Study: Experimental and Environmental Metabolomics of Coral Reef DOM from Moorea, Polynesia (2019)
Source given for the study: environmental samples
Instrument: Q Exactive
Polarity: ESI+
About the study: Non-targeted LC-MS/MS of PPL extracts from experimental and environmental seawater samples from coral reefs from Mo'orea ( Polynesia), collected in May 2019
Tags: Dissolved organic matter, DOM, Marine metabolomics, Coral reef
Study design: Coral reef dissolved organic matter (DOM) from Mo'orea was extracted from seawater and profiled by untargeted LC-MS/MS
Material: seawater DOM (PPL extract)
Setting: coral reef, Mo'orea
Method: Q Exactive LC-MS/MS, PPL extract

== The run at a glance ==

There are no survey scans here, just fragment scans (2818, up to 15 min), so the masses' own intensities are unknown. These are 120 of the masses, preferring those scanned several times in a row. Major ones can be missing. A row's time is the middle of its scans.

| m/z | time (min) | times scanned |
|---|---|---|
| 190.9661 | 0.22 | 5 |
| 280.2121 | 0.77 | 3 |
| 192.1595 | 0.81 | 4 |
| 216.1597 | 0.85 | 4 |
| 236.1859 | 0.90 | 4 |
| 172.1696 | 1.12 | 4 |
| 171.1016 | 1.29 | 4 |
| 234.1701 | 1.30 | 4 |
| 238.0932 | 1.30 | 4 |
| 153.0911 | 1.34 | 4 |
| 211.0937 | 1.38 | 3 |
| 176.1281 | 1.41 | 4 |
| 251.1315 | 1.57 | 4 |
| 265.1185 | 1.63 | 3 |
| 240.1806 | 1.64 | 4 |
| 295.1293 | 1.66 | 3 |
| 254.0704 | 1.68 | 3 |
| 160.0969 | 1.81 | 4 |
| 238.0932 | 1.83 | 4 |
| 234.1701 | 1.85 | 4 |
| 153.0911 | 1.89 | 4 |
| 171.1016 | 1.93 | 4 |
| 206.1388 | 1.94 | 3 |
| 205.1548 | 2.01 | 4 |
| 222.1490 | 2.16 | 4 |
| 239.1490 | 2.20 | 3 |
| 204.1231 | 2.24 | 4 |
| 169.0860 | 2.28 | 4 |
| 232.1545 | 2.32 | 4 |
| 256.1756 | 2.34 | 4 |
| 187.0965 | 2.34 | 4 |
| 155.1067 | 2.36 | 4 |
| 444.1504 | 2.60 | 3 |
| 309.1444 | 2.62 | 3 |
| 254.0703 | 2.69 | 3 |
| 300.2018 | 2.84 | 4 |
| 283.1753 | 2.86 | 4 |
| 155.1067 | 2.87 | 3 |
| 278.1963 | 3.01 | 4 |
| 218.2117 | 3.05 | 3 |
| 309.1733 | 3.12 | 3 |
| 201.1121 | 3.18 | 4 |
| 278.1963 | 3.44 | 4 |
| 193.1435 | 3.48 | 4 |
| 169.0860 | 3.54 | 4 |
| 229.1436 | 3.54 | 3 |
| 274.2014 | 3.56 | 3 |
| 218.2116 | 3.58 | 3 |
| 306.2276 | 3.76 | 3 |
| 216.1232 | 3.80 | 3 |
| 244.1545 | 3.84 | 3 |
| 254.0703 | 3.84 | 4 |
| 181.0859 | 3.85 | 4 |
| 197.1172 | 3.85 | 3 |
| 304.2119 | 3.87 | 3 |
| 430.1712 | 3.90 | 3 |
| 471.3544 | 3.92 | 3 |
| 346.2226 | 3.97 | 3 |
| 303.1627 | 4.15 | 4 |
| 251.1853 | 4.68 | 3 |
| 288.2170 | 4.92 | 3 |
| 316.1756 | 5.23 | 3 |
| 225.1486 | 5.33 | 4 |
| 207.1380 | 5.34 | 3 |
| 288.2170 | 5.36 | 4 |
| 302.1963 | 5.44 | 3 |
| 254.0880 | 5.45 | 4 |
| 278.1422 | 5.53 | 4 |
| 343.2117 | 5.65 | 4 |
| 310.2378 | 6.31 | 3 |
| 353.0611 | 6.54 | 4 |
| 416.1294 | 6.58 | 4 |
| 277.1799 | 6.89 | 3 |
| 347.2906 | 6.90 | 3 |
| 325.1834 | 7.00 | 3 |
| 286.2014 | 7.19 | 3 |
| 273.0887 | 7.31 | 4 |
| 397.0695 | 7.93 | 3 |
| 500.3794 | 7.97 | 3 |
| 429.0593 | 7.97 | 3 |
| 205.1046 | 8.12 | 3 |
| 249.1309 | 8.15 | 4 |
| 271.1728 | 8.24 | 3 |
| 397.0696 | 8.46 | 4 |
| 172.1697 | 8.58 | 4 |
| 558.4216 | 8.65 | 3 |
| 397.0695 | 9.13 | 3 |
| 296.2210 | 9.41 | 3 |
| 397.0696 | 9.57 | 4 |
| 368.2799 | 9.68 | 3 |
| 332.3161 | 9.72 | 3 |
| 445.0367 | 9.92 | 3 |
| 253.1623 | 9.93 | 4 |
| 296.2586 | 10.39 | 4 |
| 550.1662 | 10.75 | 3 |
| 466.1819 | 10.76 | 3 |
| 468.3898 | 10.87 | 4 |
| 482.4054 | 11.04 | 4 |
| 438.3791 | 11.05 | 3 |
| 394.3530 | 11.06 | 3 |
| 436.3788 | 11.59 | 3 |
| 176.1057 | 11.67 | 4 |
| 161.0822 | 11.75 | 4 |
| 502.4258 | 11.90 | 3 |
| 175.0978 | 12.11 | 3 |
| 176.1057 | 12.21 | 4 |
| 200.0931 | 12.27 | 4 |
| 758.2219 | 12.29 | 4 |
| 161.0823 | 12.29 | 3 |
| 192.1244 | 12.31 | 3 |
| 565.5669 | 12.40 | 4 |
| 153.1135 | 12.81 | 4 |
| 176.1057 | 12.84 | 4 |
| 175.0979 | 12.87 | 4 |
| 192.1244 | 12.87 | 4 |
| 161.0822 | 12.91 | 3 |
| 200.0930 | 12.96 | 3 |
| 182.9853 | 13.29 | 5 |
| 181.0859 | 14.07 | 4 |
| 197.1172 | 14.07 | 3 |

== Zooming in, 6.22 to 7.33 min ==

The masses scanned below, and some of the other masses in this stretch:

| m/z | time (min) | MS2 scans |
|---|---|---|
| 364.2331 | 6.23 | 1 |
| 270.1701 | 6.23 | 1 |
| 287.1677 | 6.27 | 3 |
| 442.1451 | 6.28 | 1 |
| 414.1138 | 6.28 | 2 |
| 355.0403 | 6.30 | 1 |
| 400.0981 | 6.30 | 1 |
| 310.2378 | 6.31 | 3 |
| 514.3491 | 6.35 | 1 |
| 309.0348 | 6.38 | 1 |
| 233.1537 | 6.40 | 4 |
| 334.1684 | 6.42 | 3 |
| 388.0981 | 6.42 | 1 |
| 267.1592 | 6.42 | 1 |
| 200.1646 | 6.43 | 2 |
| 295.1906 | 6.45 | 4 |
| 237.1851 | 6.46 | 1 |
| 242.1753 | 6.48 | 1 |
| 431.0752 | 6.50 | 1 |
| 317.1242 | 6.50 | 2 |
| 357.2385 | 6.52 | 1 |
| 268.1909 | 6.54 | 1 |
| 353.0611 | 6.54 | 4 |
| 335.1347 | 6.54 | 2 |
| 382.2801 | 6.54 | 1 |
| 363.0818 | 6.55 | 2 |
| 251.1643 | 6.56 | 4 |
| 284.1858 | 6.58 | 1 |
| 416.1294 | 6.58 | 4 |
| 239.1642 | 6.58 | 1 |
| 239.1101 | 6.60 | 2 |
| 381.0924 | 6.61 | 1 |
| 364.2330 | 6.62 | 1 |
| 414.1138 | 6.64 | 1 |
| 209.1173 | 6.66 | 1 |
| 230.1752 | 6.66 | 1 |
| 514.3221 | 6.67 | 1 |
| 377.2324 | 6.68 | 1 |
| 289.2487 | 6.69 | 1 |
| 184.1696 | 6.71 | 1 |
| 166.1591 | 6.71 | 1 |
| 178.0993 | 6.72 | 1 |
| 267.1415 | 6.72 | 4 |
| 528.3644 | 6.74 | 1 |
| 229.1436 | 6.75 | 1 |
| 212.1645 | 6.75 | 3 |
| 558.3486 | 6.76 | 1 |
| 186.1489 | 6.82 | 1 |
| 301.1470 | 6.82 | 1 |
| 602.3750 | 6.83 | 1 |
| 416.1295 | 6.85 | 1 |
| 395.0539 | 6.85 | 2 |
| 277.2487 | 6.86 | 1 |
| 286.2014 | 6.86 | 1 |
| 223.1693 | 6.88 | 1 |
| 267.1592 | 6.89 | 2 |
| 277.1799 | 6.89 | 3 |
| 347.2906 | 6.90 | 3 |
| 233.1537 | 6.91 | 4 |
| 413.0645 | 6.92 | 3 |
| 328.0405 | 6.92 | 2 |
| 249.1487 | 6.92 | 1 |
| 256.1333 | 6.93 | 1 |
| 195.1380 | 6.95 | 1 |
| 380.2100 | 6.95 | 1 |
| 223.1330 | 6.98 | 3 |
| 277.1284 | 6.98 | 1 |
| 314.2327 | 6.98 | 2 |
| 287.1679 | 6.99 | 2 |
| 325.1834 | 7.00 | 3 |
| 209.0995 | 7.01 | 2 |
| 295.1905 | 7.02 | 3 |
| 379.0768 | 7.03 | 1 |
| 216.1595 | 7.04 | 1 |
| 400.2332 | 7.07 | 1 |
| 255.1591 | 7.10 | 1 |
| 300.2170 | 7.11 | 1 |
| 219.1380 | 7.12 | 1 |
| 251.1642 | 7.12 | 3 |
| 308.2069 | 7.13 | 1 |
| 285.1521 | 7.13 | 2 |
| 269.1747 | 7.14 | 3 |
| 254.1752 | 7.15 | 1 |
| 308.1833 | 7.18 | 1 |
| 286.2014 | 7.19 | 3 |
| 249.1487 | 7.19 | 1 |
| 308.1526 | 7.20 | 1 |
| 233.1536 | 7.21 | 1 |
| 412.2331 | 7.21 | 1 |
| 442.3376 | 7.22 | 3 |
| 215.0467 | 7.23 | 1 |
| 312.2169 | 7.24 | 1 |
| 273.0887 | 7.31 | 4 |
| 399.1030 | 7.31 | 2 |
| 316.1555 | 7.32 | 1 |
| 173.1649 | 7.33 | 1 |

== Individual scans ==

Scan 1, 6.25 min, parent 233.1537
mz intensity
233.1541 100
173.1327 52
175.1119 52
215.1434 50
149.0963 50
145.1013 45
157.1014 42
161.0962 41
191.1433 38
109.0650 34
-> Composition C15H21O2+; not identified further.
Annotated peaks: 233.1541 C15H21O2+ (precursor); 215.1434 C15H19O+ loss of H2O; 191.1433 C13H19O+ loss of C2H2O; 175.1119 C12H15O+ loss of C3H6O; 173.1327 C13H17+ loss of C2H4O2; 161.0962 C11H13O+ loss of C4H8O; 157.1014 C12H13+ loss of C3H8O2; 149.0963 C10H13O+ loss of C5H8O; 145.1013 C11H13+ loss of C4H8O2; 109.0650 C7H9O+ loss of C8H12O

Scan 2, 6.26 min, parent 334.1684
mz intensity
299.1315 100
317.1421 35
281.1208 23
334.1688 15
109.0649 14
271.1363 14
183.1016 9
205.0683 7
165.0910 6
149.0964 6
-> Likely formula C15H24O5S ([M+NH4]+, ion C15H28NO5S+).
Annotated peaks: 334.1688 C15H28NO5S+ (precursor); 317.1421 C15H25O5S+ loss of NH3; 299.1315 C15H23O4S+ loss of H2O + NH3; 281.1208 C15H21O3S+ loss of 2 H2O + NH3; 271.1363 C14H23O3S+ loss of CH5NO2; 205.0683 C12H13OS+; 183.1016 C10H15O3+ loss of C5H13NO2S; 165.0910 C10H13O2+; 149.0964 C10H13O+; 109.0649 C7H9O+

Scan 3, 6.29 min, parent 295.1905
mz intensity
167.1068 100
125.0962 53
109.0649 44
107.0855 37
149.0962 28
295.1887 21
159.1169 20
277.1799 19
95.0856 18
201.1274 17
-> Likely formula C17H26O4 ([M+H]+, ion C17H27O4+).
Annotated peaks: 295.1887 C17H27O4+ (precursor); 277.1799 C17H25O3+ loss of H2O; 201.1274 C14H17O+; 167.1068 C10H15O2+ loss of C7H12O2; 159.1169 C12H15+ loss of C5H12O4; 149.0962 C10H13O+ loss of C7H14O3; 125.0962 C8H13O+ loss of C9H14O3; 109.0649 C7H9O+ loss of C10H18O3; 107.0855 C8H11+ loss of C9H16O4; 95.0856 C7H11+

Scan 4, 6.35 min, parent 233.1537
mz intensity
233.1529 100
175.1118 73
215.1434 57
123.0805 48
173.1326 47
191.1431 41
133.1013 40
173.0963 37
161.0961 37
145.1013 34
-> Composition C15H21O2+; not identified further.
Annotated peaks: 233.1529 C15H21O2+ (precursor); 215.1434 C15H19O+ loss of H2O; 191.1431 C13H19O+ loss of C2H2O; 175.1118 C12H15O+ loss of C3H6O; 173.1326 C13H17+ loss of C2H4O2; 173.0963 C12H13O+ loss of C3H8O; 161.0961 C11H13O+ loss of C4H8O; 145.1013 C11H13+ loss of C4H8O2; 133.1013 C10H13+ loss of C5H8O2

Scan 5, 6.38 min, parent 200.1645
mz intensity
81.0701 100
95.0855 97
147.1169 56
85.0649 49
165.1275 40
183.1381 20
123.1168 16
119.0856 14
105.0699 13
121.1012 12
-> Composition C11H22NO2+; not identified further.
Annotated peaks: 183.1381 C11H19O2+ loss of NH3; 165.1275 C11H17O+ loss of H2O + NH3; 147.1169 C11H15+ loss of 2 H2O + NH3; 123.1168 C9H15+ loss of C2H7NO2; 119.0856 C9H11+; 105.0699 C8H9+; 95.0855 C7H11+ loss of C4H11NO2; 85.0649 C5H9O+ loss of C6H13NO; 81.0701 C6H9+ loss of C5H13NO2

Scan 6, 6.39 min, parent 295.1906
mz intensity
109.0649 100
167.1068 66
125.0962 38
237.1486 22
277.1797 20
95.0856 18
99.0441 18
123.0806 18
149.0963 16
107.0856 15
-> Likely formula C17H26O4 ([M+H]+, ion C17H27O4+).
Annotated peaks: 277.1797 C17H25O3+ loss of H2O; 237.1486 C14H21O3+ loss of C3H6O; 167.1068 C10H15O2+ loss of C7H12O2; 149.0963 C10H13O+ loss of C7H14O3; 125.0962 C8H13O+ loss of C9H14O3; 109.0649 C7H9O+ loss of C10H18O3; 107.0856 C8H11+ loss of C9H16O4; 99.0441 C5H7O2+ loss of C12H20O2; 95.0856 C7H11+

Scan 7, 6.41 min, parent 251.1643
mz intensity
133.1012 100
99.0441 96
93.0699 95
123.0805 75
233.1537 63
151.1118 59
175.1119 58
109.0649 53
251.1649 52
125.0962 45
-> Level 3: related to the [M+H-2H2O]+ ion of Dihydroartemisinin, CC1CCC2C(C)C(O)OC3OC4(C)CCC1C32OO4, with +H2 (+2.0157 Da). That gives C15H23O3+. The formula is firmer than the structure.
Annotated peaks: 251.1649 C15H23O3+ (precursor); 233.1537 C15H21O2+ loss of H2O; 175.1119 C12H15O+ loss of C3H8O2; 151.1118 C10H15O+ loss of C5H8O2; 133.1012 C10H13+ loss of C5H10O3; 125.0962 C8H13O+ loss of C7H10O2; 109.0649 C7H9O+ loss of C8H14O2; 93.0699 C7H9+ loss of C8H14O3

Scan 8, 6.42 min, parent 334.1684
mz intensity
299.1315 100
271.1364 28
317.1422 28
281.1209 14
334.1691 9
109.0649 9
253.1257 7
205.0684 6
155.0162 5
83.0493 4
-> Likely formula C15H24O5S ([M+NH4]+, ion C15H28NO5S+).
Annotated peaks: 334.1691 C15H28NO5S+ (precursor); 317.1422 C15H25O5S+ loss of NH3; 299.1315 C15H23O4S+ loss of H2O + NH3; 281.1209 C15H21O3S+ loss of 2 H2O + NH3; 271.1364 C14H23O3S+ loss of CH5NO2; 253.1257 C14H21O2S+; 205.0684 C12H13OS+; 155.0162 C7H7O2S+; 109.0649 C7H9O+; 83.0493 C5H7O+

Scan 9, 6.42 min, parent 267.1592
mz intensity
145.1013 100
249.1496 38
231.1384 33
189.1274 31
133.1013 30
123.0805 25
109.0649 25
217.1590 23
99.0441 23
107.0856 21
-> Composition C15H23O4+; not identified further.
Annotated peaks: 249.1496 C15H21O3+ loss of H2O; 231.1384 C15H19O2+ loss of 2 H2O; 189.1274 C13H17O+ loss of C2H6O3; 145.1013 C11H13+ loss of C4H10O4; 133.1013 C10H13+ loss of C5H10O4; 109.0649 C7H9O+ loss of C8H14O3; 107.0856 C8H11+ loss of C7H12O4; 99.0441 C5H7O2+ loss of C10H16O2

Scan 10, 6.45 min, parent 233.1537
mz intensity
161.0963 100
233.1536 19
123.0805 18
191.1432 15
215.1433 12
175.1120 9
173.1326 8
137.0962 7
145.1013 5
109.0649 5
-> Composition C15H21O2+; not identified further.
Annotated peaks: 233.1536 C15H21O2+ (precursor); 215.1433 C15H19O+ loss of H2O; 191.1432 C13H19O+ loss of C2H2O; 175.1120 C12H15O+ loss of C3H6O; 173.1326 C13H17+ loss of C2H4O2; 161.0963 C11H13O+ loss of C4H8O; 145.1013 C11H13+ loss of C4H8O2; 137.0962 C9H13O+ loss of C6H8O; 109.0649 C7H9O+ loss of C8H12O

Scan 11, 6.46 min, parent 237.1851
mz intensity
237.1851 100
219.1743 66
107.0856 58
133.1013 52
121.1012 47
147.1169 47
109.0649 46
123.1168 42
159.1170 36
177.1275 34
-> Composition C15H25O2+; not identified further.
Annotated peaks: 237.1851 C15H25O2+ (precursor); 219.1743 C15H23O+ loss of H2O; 177.1275 C12H17O+ loss of C3H8O; 159.1170 C12H15+; 147.1169 C11H15+ loss of C4H10O2; 133.1013 C10H13+ loss of C5H12O2; 123.1168 C9H15+ loss of C6H10O2; 109.0649 C7H9O+ loss of C8H16O; 107.0856 C8H11+ loss of C7H14O2

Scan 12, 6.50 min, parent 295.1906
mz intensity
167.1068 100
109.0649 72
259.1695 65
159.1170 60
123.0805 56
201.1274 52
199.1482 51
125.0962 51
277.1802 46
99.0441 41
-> Likely formula C17H26O4 ([M+H]+, ion C17H27O4+).
Annotated peaks: 277.1802 C17H25O3+ loss of H2O; 259.1695 C17H23O2+ loss of 2 H2O; 201.1274 C14H17O+; 199.1482 C15H19+; 167.1068 C10H15O2+ loss of C7H12O2; 159.1170 C12H15+ loss of C5H12O4; 125.0962 C8H13O+ loss of C9H14O3; 109.0649 C7H9O+ loss of C10H18O3; 99.0441 C5H7O2+ loss of C12H20O2

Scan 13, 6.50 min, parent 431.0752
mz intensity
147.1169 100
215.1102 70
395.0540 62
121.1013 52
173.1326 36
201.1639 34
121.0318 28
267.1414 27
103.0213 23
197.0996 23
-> Candidate ion formulas, none certain: C16H19N2O10S+ 0.29. Neutral losses: 2 H2O to 395.0540. Low-mass fragments fit 173.1326 C13H17+, 147.1169 C11H15+.

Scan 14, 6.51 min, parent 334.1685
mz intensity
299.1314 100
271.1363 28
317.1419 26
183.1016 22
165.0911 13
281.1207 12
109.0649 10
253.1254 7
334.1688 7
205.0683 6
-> Likely formula C15H24O5S ([M+NH4]+, ion C15H28NO5S+).
Annotated peaks: 334.1688 C15H28NO5S+ (precursor); 317.1419 C15H25O5S+ loss of NH3; 299.1314 C15H23O4S+ loss of H2O + NH3; 281.1207 C15H21O3S+ loss of 2 H2O + NH3; 271.1363 C14H23O3S+ loss of CH5NO2; 253.1254 C14H21O2S+; 205.0683 C12H13OS+; 183.1016 C10H15O3+ loss of C5H13NO2S; 165.0911 C10H13O2+; 109.0649 C7H9O+

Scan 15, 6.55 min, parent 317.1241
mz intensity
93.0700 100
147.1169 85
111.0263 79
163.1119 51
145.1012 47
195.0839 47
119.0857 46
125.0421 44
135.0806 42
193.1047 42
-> Tentative composition C15H25O3S2+.
Annotated peaks: 195.0839 C11H15OS+ loss of C4H10O2S; 193.1047 C12H17S+ loss of C3H8O3S; 163.1119 C11H15O+ loss of C4H10O2S2; 147.1169 C11H15+ loss of C4H10O3S2; 145.1012 C11H13+; 135.0806 C9H11O+ loss of C6H14O2S2; 125.0421 C7H9S+ loss of C8H16O3S; 119.0857 C9H11+ loss of C6H14O3S2; 111.0263 C6H7S+; 93.0700 C7H9+

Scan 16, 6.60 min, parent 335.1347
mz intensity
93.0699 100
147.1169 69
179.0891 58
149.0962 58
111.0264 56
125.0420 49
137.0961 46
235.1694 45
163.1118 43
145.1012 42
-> Candidate ion formulas, none certain: C15H27O4S2+ 0.54. If right, neutral C15H26O4S2, [M+H]+. If C15H27O4S2+: peaks explained: 235.1694 C15H23O2+, 179.0891 C11H15S+, 163.1118 C11H15O+, 149.0962 C10H13O+, 147.1169 C11H15+, 145.1012 C11H13+, 137.0961 C9H13O+, 125.0420 C7H9S+, 111.0264 C6H7S+, 93.0699 C7H9+.

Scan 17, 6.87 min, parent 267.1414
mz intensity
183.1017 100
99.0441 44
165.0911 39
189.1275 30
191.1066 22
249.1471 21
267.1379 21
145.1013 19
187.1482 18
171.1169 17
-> Composition C15H23O2S+; not identified further. This scan alone may not settle the call.
Annotated peaks: 191.1066 C12H15O2+ loss of C3H8S; 189.1275 C13H17O+ loss of C2H6OS; 187.1482 C14H19+ loss of CH4O2S; 171.1169 C13H15+; 165.0911 C10H13O2+ loss of C5H10S; 145.1013 C11H13+ loss of C4H10O2S; 99.0441 C5H7O2+ loss of C10H16S

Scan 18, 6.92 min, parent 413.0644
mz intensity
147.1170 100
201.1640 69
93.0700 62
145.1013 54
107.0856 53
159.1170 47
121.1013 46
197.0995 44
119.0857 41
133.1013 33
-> Candidate ion formulas, none certain: C16H22BrN4O2S+ 0.58. If right, neutral C16H21BrN4O2S, [M+H]+. If C16H22BrN4O2S+: fragments: 197.0995 C11H17OS+, 159.1170 C12H15+, 147.1170 C11H15+, 145.1013 C11H13+, 133.1013 C10H13+, 119.0857 C9H11+, 107.0856 C8H11+, 93.0700 C7H9+.

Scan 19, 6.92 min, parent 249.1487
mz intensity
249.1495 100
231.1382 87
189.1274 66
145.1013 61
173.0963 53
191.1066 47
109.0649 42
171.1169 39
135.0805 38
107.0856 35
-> Composition C15H21O3+; not identified further. Class: Prenol lipids.
Annotated peaks: 249.1495 C15H21O3+ (precursor); 231.1382 C15H19O2+ loss of H2O; 191.1066 C12H15O2+ loss of C3H6O; 189.1274 C13H17O+ loss of C2H4O2; 173.0963 C12H13O+ loss of C3H8O2; 171.1169 C13H15+ loss of C2H6O3; 145.1013 C11H13+ loss of C4H8O3; 135.0805 C9H11O+ loss of C6H10O2; 109.0649 C7H9O+ loss of C8H12O2; 107.0856 C8H11+ loss of C7H10O3

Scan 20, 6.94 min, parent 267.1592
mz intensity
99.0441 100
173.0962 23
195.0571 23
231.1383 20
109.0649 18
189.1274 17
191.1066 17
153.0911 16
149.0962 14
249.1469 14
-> Composition C15H23O4+; not identified further.
Annotated peaks: 231.1383 C15H19O2+ loss of 2 H2O; 191.1066 C12H15O2+ loss of C3H8O2; 189.1274 C13H17O+ loss of C2H6O3; 173.0962 C12H13O+; 153.0911 C9H13O2+ loss of C6H10O2; 149.0962 C10H13O+ loss of C5H10O3; 109.0649 C7H9O+ loss of C8H14O3; 99.0441 C5H7O2+ loss of C10H16O2
Possible structures (probability): Dihydroartemisinin, CC1CCC2C(C)C(O)OC3OC4(C)CCC1C32OO4 as [M+H-H2O]+ (0.05); CC1=COC2OC3(C)CCC4C(C)CCC1C24OO3 as [M+H]+ (0.05); not listed (0.90)

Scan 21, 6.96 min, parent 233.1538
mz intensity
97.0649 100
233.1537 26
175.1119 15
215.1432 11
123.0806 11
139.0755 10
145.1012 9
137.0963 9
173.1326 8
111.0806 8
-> Composition C15H21O2+; not identified further.
Annotated peaks: 233.1537 C15H21O2+ (precursor); 215.1432 C15H19O+ loss of H2O; 175.1119 C12H15O+ loss of C3H6O; 173.1326 C13H17+ loss of C2H4O2; 145.1012 C11H13+ loss of C4H8O2; 139.0755 C8H11O2+ loss of C7H10; 137.0963 C9H13O+ loss of C6H8O; 111.0806 C7H11O+ loss of C8H10O; 97.0649 C6H9O+ loss of C9H12O

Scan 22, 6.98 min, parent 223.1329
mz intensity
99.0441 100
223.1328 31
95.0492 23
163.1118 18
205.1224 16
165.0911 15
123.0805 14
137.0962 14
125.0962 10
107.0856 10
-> Likely formula C13H18O3 ([M+H]+, ion C13H19O3+).
Annotated peaks: 223.1328 C13H19O3+ (precursor); 205.1224 C13H17O2+ loss of H2O; 165.0911 C10H13O2+ loss of C3H6O; 163.1118 C11H15O+ loss of C2H4O2; 137.0962 C9H13O+ loss of C4H6O2; 125.0962 C8H13O+ loss of C5H6O2; 107.0856 C8H11+ loss of C5H8O3; 99.0441 C5H7O2+ loss of C8H12O; 95.0492 C6H7O+ loss of C7H12O2

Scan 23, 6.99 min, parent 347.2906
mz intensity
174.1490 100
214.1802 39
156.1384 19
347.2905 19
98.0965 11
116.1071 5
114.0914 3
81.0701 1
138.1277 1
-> Composition C18H39N2O4+; not identified further.
Annotated peaks: 347.2905 C18H39N2O4+ (precursor); 214.1802 C12H24NO2+ loss of C6H15NO2; 174.1490 C9H20NO2+ loss of C9H19NO2; 156.1384 C9H18NO+ loss of C9H21NO3; 116.1071 C6H14NO+; 98.0965 C6H12N+

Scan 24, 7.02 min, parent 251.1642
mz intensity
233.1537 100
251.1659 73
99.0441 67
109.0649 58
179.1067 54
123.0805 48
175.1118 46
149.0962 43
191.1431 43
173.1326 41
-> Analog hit: artemisinin | CC1CCC2C(C)C(=O)OC3OC4(C)CCC1C32OO4 | [M+H-H2O]+ | delta -13.9793 | +H2 -O. Ion formula C15H23O3+. The formula is firmer than the structure.
Annotated peaks: 251.1659 C15H23O3+ (precursor); 233.1537 C15H21O2+ loss of H2O; 191.1431 C13H19O+ loss of C2H4O2; 179.1067 C11H15O2+ loss of C4H8O; 175.1118 C12H15O+ loss of C3H8O2; 173.1326 C13H17+ loss of C2H6O3; 149.0962 C10H13O+ loss of C5H10O2; 109.0649 C7H9O+ loss of C8H14O2

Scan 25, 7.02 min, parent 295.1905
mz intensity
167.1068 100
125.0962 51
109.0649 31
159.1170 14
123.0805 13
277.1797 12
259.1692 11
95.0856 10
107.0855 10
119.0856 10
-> Likely formula C17H26O4 ([M+H]+, ion C17H27O4+).
Annotated peaks: 277.1797 C17H25O3+ loss of H2O; 259.1692 C17H23O2+ loss of 2 H2O; 167.1068 C10H15O2+ loss of C7H12O2; 159.1170 C12H15+ loss of C5H12O4; 125.0962 C8H13O+ loss of C9H14O3; 119.0856 C9H11+ loss of C8H16O4; 109.0649 C7H9O+ loss of C10H18O3; 107.0855 C8H11+ loss of C9H16O4; 95.0856 C7H11+

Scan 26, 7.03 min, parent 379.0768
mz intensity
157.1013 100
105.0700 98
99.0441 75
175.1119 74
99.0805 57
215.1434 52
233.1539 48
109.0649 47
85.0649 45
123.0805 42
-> Candidate ion formulas, none certain: C19H20ClO4S+ 0.11. Low-mass fragments fit 157.1013 C12H13+, 109.0649 C7H9O+, 105.0700 C8H9+, 99.0805 C6H11O+, 99.0441 C5H7O2+, 85.0649 C5H9O+.

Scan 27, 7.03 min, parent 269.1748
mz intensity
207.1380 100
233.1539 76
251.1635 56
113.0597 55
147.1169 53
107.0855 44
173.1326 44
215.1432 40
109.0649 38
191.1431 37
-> Composition C15H25O4+; not identified further.
Annotated peaks: 251.1635 C15H23O3+ loss of H2O; 233.1539 C15H21O2+ loss of 2 H2O; 215.1432 C15H19O+ loss of 3 H2O; 207.1380 C13H19O2+ loss of C2H6O2; 191.1431 C13H19O+ loss of C2H6O3; 173.1326 C13H17+; 147.1169 C11H15+ loss of C4H10O4; 113.0597 C6H9O2+ loss of C9H16O2; 109.0649 C7H9O+ loss of C8H16O3; 107.0855 C8H11+ loss of C7H14O4

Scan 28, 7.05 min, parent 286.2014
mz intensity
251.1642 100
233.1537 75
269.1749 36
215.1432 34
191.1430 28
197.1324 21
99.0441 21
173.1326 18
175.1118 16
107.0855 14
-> Likely formula C15H24O4 ([M+NH4]+, ion C15H28NO4+).
Annotated peaks: 269.1749 C15H25O4+ loss of NH3; 251.1642 C15H23O3+ loss of H2O + NH3; 233.1537 C15H21O2+ loss of 2 H2O + NH3; 215.1432 C15H19O+; 197.1324 C15H17+; 191.1430 C13H19O+; 175.1118 C12H15O+; 173.1326 C13H17+; 107.0855 C8H11+ loss of C7H17NO4; 99.0441 C5H7O2+ loss of C10H21NO2

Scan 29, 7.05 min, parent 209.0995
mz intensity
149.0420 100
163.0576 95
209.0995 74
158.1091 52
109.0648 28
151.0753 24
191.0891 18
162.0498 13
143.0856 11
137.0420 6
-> Composition C12H17OS+; not identified further.
Annotated peaks: 209.0995 C12H17OS+ (precursor); 191.0891 C12H15S+ loss of H2O; 163.0576 C10H11S+ loss of C2H6O; 162.0498 C10H10S+•; 158.1091 C12H14+•; 149.0420 C9H9S+ loss of C3H8O; 143.0856 C11H11+; 137.0420 C8H9S+ loss of C4H8O; 109.0648 C7H9O+ loss of C5H8S

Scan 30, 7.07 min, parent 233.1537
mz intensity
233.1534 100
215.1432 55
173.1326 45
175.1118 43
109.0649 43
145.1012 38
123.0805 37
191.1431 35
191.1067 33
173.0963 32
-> Composition C15H21O2+; not identified further.
Annotated peaks: 233.1534 C15H21O2+ (precursor); 215.1432 C15H19O+ loss of H2O; 191.1431 C13H19O+ loss of C2H2O; 191.1067 C12H15O2+ loss of C3H6; 175.1118 C12H15O+ loss of C3H6O; 173.1326 C13H17+ loss of C2H4O2; 173.0963 C12H13O+ loss of C3H8O; 145.1012 C11H13+ loss of C4H8O2; 109.0649 C7H9O+ loss of C8H12O

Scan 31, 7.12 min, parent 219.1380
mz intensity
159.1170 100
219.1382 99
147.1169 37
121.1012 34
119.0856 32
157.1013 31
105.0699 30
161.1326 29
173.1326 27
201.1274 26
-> Composition C14H19O2+; not identified further.
Annotated peaks: 219.1382 C14H19O2+ (precursor); 201.1274 C14H17O+ loss of H2O; 173.1326 C13H17+ loss of CH2O2; 161.1326 C12H17+ loss of C2H2O2; 159.1170 C12H15+ loss of C2H4O2; 157.1013 C12H13+ loss of C2H6O2; 147.1169 C11H15+ loss of C3H4O2; 119.0856 C9H11+ loss of C5H8O2; 105.0699 C8H9+ loss of C6H10O2

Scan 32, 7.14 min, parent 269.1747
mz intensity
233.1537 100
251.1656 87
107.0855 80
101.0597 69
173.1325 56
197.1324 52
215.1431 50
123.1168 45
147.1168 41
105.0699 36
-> Comes out with scan 28, and the two masses fit one molecule, C15H24O4, as [M+NH4]+ there and [M+H]+ here. The ion is then C15H25O4+.
Annotated peaks: 233.1537 C15H21O2+ loss of 2 H2O; 215.1431 C15H19O+ loss of 3 H2O; 197.1324 C15H17+; 173.1325 C13H17+; 147.1168 C11H15+ loss of C4H10O4; 123.1168 C9H15+ loss of C6H10O4; 107.0855 C8H11+ loss of C7H14O4; 105.0699 C8H9+ loss of C7H16O4; 101.0597 C5H9O2+ loss of C10H16O2

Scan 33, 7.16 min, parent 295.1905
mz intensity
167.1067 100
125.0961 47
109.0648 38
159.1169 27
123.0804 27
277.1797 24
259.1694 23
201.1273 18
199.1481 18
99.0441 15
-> Likely formula C17H26O4 ([M+H]+, ion C17H27O4+).
Annotated peaks: 277.1797 C17H25O3+ loss of H2O; 259.1694 C17H23O2+ loss of 2 H2O; 201.1273 C14H17O+; 199.1481 C15H19+; 167.1067 C10H15O2+ loss of C7H12O2; 159.1169 C12H15+ loss of C5H12O4; 125.0961 C8H13O+ loss of C9H14O3; 109.0648 C7H9O+ loss of C10H18O3; 99.0441 C5H7O2+ loss of C12H20O2

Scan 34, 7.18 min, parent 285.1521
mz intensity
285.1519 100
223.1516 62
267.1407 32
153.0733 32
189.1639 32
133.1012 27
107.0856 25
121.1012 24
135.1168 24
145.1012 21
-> Composition C15H25O3S+; not identified further.
Annotated peaks: 285.1519 C15H25O3S+ (precursor); 267.1407 C15H23O2S+ loss of H2O; 223.1516 C14H23S+ loss of CH2O3; 189.1639 C14H21+ loss of CH4O3S; 153.0733 C9H13S+ loss of C6H12O3; 145.1012 C11H13+; 135.1168 C10H15+ loss of C5H10O3S; 133.1012 C10H13+ loss of C5H12O3S; 107.0856 C8H11+ loss of C7H14O3S

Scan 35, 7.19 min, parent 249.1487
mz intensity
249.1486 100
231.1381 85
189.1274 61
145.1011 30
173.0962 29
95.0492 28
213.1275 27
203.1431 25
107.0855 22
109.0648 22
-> Composition C15H21O3+; not identified further. Class: Prenol lipids.
Annotated peaks: 249.1486 C15H21O3+ (precursor); 231.1381 C15H19O2+ loss of H2O; 213.1275 C15H17O+ loss of 2 H2O; 203.1431 C14H19O+ loss of CH2O2; 189.1274 C13H17O+ loss of C2H4O2; 173.0962 C12H13O+ loss of C3H8O2; 145.1011 C11H13+ loss of C4H8O3; 109.0648 C7H9O+ loss of C8H12O2; 107.0855 C8H11+ loss of C7H10O3; 95.0492 C6H7O+ loss of C9H14O2

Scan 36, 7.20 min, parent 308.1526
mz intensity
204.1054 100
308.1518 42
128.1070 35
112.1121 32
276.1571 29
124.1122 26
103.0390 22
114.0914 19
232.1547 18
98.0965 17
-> Candidate ion formulas, none certain: C13H26NO5S+ 0.77. If right, neutral C13H25NO5S, [M+H]+. If C13H26NO5S+: peaks explained: 232.1547 C11H22NO4+, 204.1054 C9H18NO2S+, 128.1070 C7H14NO+, 124.1122 C8H14N+, 114.0914 C6H12NO+, 112.1121 C7H14N+, 103.0390 C4H7O3+, 98.0965 C6H12N+.

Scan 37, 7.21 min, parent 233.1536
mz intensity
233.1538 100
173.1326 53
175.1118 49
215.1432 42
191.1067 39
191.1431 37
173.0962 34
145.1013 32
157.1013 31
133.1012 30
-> Composition C15H21O2+; not identified further.
Annotated peaks: 233.1538 C15H21O2+ (precursor); 215.1432 C15H19O+ loss of H2O; 191.1431 C13H19O+ loss of C2H2O; 191.1067 C12H15O2+ loss of C3H6; 175.1118 C12H15O+ loss of C3H6O; 173.1326 C13H17+ loss of C2H4O2; 173.0962 C12H13O+ loss of C3H8O; 157.1013 C12H13+ loss of C3H8O2; 145.1013 C11H13+ loss of C4H8O2; 133.1012 C10H13+ loss of C5H8O2

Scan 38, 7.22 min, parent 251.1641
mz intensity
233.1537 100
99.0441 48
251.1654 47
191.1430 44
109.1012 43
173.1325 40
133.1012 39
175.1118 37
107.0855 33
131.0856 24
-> Composition C15H23O3+; not identified further.
Annotated peaks: 251.1654 C15H23O3+ (precursor); 233.1537 C15H21O2+ loss of H2O; 191.1430 C13H19O+ loss of C2H4O2; 175.1118 C12H15O+ loss of C3H8O2; 173.1325 C13H17+ loss of C2H6O3; 133.1012 C10H13+ loss of C5H10O3; 131.0856 C10H11+ loss of C5H12O3; 109.1012 C8H13+ loss of C7H10O3; 107.0855 C8H11+ loss of C7H12O3; 99.0441 C5H7O2+ loss of C10H16O

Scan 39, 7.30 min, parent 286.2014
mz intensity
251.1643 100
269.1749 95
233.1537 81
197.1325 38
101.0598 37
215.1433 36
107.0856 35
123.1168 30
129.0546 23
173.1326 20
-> Likely formula C15H24O4 ([M+NH4]+, ion C15H28NO4+).
Annotated peaks: 269.1749 C15H25O4+ loss of NH3; 251.1643 C15H23O3+ loss of H2O + NH3; 233.1537 C15H21O2+ loss of 2 H2O + NH3; 215.1433 C15H19O+; 197.1325 C15H17+; 173.1326 C13H17+; 129.0546 C6H9O3+ loss of C9H19NO; 123.1168 C9H15+ loss of C6H13NO4; 107.0856 C8H11+ loss of C7H17NO4; 101.0598 C5H9O2+ loss of C10H19NO2

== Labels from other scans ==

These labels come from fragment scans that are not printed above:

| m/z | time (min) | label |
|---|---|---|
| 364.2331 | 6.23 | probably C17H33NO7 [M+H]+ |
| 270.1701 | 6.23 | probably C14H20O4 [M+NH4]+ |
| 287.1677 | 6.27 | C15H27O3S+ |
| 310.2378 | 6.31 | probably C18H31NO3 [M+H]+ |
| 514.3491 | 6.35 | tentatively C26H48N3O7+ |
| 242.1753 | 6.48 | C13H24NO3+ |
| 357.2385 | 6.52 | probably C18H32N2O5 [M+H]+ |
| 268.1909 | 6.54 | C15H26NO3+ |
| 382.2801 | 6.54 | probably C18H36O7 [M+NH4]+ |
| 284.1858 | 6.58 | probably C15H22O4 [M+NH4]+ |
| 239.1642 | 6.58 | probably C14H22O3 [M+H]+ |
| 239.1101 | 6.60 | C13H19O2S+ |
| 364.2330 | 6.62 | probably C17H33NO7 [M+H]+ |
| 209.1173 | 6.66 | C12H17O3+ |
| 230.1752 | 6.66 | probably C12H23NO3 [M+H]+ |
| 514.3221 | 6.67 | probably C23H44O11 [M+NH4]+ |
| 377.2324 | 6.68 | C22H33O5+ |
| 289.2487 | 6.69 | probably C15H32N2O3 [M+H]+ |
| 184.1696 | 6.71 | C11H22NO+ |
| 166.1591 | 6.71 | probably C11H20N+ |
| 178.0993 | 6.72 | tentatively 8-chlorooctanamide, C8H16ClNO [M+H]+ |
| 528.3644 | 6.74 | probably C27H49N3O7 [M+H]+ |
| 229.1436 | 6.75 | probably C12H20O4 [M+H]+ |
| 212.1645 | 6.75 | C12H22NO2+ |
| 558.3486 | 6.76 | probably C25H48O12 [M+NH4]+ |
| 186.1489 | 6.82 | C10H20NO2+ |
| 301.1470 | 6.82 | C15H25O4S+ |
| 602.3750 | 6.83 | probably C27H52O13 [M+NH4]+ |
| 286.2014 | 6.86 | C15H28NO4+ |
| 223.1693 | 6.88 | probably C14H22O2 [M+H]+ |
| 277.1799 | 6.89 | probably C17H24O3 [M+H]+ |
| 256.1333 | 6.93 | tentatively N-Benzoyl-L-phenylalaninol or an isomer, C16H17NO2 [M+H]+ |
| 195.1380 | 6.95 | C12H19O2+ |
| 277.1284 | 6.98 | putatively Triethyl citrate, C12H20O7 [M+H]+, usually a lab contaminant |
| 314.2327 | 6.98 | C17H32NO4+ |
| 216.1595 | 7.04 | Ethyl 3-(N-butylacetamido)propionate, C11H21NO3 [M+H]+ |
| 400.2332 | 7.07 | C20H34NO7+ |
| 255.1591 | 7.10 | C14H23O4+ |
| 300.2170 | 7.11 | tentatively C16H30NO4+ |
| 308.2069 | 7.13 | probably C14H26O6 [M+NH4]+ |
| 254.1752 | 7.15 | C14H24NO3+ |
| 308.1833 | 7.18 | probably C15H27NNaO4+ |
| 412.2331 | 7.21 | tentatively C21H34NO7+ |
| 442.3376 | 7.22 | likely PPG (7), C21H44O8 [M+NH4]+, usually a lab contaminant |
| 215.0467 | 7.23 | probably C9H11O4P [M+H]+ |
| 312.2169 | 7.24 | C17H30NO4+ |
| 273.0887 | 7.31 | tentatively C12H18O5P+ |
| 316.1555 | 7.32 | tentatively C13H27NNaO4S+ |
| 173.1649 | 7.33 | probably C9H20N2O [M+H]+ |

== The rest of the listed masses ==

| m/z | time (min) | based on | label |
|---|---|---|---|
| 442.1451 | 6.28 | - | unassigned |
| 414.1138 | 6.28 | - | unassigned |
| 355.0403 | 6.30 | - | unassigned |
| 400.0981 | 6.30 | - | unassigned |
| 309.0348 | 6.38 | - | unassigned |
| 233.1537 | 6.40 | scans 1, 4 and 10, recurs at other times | C15H21O2+ (perhaps background, or a peak's tail) |
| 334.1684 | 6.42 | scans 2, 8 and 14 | probably C15H24O5S [M+NH4]+ |
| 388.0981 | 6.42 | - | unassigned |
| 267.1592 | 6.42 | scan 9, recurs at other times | C15H23O4+ (perhaps background, or a peak's tail) |
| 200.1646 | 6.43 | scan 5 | C11H22NO2+ |
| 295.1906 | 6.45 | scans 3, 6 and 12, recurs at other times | probably C17H26O4 [M+H]+ (perhaps background, or a peak's tail) |
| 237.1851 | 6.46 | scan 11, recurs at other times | C15H25O2+ (perhaps background, or a peak's tail) |
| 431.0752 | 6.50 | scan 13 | unassigned |
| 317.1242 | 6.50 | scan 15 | tentatively C15H25O3S2+ |
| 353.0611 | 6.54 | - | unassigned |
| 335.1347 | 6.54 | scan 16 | unassigned |
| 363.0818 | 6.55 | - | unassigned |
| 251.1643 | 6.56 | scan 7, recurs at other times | C15H23O3+ (perhaps background, or a peak's tail) |
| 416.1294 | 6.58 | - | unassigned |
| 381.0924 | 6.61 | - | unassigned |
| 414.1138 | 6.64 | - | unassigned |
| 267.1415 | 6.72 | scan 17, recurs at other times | probably C15H23O2S+ (perhaps background, or a peak's tail) |
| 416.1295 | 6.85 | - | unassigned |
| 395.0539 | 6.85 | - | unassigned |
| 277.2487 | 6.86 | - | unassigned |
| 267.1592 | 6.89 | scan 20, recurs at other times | C15H23O4+ (perhaps background, or a peak's tail) |
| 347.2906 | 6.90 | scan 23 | C18H39N2O4+ |
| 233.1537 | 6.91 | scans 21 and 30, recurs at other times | C15H21O2+ (perhaps background, or a peak's tail) |
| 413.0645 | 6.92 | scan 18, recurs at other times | unassigned (perhaps background, or a peak's tail) |
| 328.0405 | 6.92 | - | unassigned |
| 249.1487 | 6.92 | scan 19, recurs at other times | C15H21O3+ (perhaps background, or a peak's tail) |
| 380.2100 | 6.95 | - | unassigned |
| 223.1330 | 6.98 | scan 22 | probably C13H18O3 [M+H]+ |
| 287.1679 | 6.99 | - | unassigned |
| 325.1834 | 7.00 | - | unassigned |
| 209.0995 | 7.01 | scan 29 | C12H17OS+ |
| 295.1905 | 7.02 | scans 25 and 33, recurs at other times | probably C17H26O4 [M+H]+ (perhaps background, or a peak's tail) |
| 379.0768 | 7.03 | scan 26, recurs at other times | unassigned (perhaps background, or a peak's tail) |
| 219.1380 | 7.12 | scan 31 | C14H19O2+ |
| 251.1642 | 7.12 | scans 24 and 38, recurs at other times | C15H23O3+ (perhaps background, or a peak's tail) |
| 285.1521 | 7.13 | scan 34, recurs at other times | C15H25O3S+ (perhaps background, or a peak's tail) |
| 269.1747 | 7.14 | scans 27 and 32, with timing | probably [M+H]+ of the molecule that gives 286.2014 (C15H24O4) |
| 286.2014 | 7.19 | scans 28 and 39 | probably C15H24O4 [M+NH4]+ |
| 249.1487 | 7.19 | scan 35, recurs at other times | C15H21O3+ (perhaps background, or a peak's tail) |
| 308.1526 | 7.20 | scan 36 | unassigned |
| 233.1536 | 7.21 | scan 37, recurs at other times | C15H21O2+ (perhaps background, or a peak's tail) |
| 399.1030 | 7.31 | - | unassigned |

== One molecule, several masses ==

- At 7.19 min, 2 masses probably come from one molecule, C15H24O4: 286.2014 [M+NH4]+ and 269.1747 [M+H]+.